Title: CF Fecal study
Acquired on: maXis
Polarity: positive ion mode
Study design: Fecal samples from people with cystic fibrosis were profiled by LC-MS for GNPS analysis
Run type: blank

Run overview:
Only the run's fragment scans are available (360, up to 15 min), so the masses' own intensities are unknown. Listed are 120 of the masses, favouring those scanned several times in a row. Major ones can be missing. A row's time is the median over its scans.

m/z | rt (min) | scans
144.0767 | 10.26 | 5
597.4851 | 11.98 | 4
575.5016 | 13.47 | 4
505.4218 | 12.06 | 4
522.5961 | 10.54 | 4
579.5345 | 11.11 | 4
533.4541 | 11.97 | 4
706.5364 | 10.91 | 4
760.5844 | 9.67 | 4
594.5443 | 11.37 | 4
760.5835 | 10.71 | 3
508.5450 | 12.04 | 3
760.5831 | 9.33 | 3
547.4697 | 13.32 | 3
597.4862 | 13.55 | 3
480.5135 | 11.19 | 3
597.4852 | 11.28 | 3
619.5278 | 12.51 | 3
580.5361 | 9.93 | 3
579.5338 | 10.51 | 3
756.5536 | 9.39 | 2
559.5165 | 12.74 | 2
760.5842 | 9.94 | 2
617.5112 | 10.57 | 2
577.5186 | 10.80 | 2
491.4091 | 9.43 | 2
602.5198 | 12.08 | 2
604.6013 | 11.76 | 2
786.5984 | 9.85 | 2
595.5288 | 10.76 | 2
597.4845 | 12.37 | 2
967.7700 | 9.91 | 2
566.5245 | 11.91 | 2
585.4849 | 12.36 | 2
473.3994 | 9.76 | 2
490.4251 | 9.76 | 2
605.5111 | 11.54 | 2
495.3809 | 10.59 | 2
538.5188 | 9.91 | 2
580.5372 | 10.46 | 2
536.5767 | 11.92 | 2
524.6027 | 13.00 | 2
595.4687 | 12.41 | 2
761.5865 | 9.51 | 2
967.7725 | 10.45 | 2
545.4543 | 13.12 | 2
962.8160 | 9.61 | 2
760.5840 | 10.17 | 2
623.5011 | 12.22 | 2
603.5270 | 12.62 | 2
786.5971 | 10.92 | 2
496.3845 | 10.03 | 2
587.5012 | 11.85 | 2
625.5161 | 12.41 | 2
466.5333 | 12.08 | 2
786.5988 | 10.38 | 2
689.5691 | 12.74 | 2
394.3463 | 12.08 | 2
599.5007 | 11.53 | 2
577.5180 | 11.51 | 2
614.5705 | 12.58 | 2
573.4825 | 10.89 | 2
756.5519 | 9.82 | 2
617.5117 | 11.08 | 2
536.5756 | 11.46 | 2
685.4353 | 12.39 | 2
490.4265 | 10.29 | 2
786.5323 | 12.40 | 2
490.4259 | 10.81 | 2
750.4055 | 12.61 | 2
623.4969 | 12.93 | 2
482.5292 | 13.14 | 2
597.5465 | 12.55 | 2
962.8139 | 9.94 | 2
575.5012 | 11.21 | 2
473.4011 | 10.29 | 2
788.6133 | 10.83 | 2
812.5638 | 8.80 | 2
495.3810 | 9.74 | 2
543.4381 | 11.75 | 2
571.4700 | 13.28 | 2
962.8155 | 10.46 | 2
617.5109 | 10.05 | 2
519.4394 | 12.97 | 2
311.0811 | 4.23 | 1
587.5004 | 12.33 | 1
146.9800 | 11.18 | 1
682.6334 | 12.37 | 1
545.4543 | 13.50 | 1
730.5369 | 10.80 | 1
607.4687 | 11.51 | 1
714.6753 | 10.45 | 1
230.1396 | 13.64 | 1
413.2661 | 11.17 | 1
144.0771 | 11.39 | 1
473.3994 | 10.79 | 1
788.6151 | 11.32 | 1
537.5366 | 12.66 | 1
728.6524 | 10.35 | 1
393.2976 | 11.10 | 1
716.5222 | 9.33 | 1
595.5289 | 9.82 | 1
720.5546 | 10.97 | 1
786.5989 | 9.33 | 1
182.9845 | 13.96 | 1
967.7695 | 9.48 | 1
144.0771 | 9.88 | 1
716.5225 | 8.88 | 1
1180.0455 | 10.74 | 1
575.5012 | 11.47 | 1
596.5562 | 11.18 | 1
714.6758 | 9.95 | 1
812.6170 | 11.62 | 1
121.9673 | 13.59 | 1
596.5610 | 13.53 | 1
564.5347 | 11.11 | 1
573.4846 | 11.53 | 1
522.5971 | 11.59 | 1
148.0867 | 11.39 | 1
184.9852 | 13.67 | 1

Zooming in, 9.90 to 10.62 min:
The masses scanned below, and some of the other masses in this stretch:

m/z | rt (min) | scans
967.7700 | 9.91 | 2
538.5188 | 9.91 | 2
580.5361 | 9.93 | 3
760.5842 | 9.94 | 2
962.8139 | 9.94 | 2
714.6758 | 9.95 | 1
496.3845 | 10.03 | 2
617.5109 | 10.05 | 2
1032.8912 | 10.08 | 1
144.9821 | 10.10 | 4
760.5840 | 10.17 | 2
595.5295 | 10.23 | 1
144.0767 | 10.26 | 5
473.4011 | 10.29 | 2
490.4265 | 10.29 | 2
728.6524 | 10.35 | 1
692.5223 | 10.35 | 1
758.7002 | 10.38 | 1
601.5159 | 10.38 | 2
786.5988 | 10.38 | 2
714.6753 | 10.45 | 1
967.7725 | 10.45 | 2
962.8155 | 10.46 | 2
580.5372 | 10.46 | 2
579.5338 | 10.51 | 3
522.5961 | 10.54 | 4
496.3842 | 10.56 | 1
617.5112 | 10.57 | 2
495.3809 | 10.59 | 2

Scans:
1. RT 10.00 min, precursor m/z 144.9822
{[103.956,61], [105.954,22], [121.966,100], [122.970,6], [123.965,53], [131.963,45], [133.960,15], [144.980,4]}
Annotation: Likely inorganic or metal-containing ion.

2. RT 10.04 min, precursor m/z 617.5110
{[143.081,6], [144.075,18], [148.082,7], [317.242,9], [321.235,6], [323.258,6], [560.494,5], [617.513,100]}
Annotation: Best ion formula, uncertain: C37H70NaO5+. A better scan would help confirm this.

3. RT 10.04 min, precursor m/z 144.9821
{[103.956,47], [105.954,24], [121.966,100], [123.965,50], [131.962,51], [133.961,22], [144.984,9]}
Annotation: Likely inorganic or metal-containing ion.

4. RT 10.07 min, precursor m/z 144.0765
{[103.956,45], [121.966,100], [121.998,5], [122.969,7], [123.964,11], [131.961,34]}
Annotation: Likely inorganic or metal-containing ion.

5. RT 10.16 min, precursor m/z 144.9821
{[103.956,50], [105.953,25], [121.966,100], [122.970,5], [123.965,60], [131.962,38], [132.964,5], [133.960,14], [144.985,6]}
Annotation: Likely inorganic or metal-containing ion.

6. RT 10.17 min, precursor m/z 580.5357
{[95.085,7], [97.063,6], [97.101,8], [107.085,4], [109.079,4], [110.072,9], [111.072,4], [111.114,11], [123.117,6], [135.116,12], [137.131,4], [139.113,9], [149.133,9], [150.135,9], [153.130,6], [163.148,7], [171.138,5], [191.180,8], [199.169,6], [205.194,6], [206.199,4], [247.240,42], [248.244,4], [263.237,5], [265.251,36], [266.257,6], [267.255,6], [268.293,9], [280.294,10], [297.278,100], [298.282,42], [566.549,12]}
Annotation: Low-mass fragments fit 163.148 C12H19+, 135.116 C10H15+, 123.117 C9H15+, 97.101 C7H13+, 95.085 C7H11+.

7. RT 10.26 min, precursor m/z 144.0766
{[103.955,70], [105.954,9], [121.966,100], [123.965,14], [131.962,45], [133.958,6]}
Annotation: Likely inorganic or metal-containing ion.

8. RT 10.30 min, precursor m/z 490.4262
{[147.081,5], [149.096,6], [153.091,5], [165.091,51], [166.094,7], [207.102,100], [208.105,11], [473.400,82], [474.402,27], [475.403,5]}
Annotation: [M+NH4]+ of C31H52O3; probably alpha-TOCHOPHERYL ACETATE, CC(=O)Oc1c(C)c(C)c2c(c1C)CCC(C)(CCCC(C)CCCC(C)CCCC(C)C)O2 or a near isomer.
Annotated peaks:
- 473.400 = C31H53O3+
- 207.102 = C12H15O3+
- 165.091 = C10H13O2+
- 153.091 = C9H13O2+
- 149.096 = C10H13O+
- 147.081 = C10H11O+

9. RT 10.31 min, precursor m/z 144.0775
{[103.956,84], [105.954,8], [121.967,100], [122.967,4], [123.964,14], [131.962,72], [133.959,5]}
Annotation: Likely inorganic or metal-containing ion.

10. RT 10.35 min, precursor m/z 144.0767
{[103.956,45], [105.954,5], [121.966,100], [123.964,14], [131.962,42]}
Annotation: Likely inorganic or metal-containing ion.

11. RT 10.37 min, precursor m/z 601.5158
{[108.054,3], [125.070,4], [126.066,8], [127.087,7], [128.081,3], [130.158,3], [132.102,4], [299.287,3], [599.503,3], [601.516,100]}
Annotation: Composition C37H70NaO4+; not identified further. This ion alone may not settle the call.

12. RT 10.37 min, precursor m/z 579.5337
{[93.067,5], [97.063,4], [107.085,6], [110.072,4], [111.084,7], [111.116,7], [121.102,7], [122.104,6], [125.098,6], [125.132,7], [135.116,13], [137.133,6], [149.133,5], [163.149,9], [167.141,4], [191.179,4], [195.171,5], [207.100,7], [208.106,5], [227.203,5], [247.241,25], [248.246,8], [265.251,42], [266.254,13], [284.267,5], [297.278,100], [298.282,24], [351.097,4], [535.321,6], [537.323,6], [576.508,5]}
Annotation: Best ion formula, uncertain: C37H71O4+.
Annotated peaks:
- 297.278 = C19H37O2+
- 265.251 = C18H33O+
- 247.241 = C18H31+
- 191.179 = C14H23+
- 163.149 = C12H19+
- 149.133 = C11H17+
- 137.133 = C10H17+
- 135.116 = C10H15+
- 125.132 = C9H17+
- 111.116 = C8H15+
- 107.085 = C8H11+

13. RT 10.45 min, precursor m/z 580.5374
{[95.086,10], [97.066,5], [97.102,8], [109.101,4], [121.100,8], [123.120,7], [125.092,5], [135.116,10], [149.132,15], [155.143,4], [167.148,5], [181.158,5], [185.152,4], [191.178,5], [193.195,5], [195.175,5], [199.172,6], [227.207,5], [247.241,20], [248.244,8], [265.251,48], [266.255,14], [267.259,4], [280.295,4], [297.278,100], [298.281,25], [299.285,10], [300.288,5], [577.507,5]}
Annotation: Low-mass fragments fit 149.132 C11H17+, 121.100 C9H13+, 95.086 C7H11+.

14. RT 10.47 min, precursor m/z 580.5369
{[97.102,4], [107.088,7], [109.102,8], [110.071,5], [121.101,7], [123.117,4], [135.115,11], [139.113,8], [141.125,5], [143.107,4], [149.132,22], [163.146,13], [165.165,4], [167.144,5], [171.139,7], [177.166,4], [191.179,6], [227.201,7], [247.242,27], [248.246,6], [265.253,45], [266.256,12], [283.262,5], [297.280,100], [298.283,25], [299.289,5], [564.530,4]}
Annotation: Low-mass fragments fit 149.132 C11H17+, 121.101 C9H13+, 109.102 C8H13+.

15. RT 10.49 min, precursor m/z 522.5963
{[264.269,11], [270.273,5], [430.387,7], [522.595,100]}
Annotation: Composition C36H76N+; not identified further.

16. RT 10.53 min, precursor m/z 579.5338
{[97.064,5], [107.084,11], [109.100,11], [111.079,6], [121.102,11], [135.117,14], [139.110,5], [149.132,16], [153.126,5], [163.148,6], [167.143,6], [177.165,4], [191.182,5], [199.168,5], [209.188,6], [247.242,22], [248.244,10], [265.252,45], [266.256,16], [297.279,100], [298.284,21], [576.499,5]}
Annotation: Best ion formula, uncertain: C37H71O4+.
Annotated peaks:
- 297.279 = C19H37O2+
- 265.252 = C18H33O+
- 247.242 = C18H31+
- 167.143 = C11H19O+
- 163.148 = C12H19+
- 149.132 = C11H17+
- 135.117 = C10H15+
- 97.064 = C6H9O+

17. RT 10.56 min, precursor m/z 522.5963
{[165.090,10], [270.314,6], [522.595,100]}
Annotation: Composition C36H76N+; not identified further. A better scan would help confirm this.

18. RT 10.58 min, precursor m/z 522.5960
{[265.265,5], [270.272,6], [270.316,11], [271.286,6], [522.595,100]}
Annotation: Best ion formula, uncertain: C36H76N+.

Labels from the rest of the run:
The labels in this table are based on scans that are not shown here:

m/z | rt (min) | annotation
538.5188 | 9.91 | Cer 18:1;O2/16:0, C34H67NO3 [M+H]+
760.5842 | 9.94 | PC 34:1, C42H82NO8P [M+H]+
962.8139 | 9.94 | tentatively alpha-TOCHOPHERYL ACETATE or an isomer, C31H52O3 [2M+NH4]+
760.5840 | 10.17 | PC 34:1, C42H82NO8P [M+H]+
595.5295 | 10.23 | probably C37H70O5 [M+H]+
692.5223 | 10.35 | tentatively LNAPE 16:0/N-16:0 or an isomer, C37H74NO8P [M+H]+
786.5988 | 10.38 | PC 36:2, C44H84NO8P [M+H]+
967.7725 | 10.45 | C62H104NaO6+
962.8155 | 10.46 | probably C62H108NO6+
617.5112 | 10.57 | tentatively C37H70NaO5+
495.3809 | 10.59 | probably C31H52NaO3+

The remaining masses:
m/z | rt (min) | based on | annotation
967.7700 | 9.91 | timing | probably [2M+Na]+ of the molecule that gives 962.8139 (tentatively alpha-TOCHOPHERYL ACETATE or an isomer)
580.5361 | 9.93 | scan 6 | no label
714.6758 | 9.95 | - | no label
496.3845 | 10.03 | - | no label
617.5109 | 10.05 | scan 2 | tentatively C37H70NaO5+
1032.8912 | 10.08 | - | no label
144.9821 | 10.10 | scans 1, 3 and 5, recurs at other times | probably an inorganic or metal-containing ion (perhaps background, or a peak's tail)
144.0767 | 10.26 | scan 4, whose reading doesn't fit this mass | no label
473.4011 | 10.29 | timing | probably [M+H]+ of the molecule that gives 490.4265 (likely alpha-TOCHOPHERYL ACETATE or an isomer)
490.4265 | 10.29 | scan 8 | likely alpha-TOCHOPHERYL ACETATE or an isomer, C31H52O3 [M+NH4]+
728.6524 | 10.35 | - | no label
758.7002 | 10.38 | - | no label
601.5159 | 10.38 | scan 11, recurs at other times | probably C37H70NaO4+ (perhaps background, or a peak's tail)
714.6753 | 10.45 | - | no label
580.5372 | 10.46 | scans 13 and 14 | no label
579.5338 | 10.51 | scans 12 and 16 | tentatively C37H71O4+
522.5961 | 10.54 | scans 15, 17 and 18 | probably C36H76N+
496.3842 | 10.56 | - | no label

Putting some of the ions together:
- At 9.94 min, 2 masses probably come from one molecule, tentatively alpha-TOCHOPHERYL ACETATE or an isomer (C31H52O3): 962.8139 [2M+NH4]+ and 967.7700 [2M+Na]+.
- At 10.29 min, 2 masses probably come from one molecule, likely alpha-TOCHOPHERYL ACETATE or an isomer (C31H52O3): 490.4265 [M+NH4]+ and 473.4011 [M+H]+.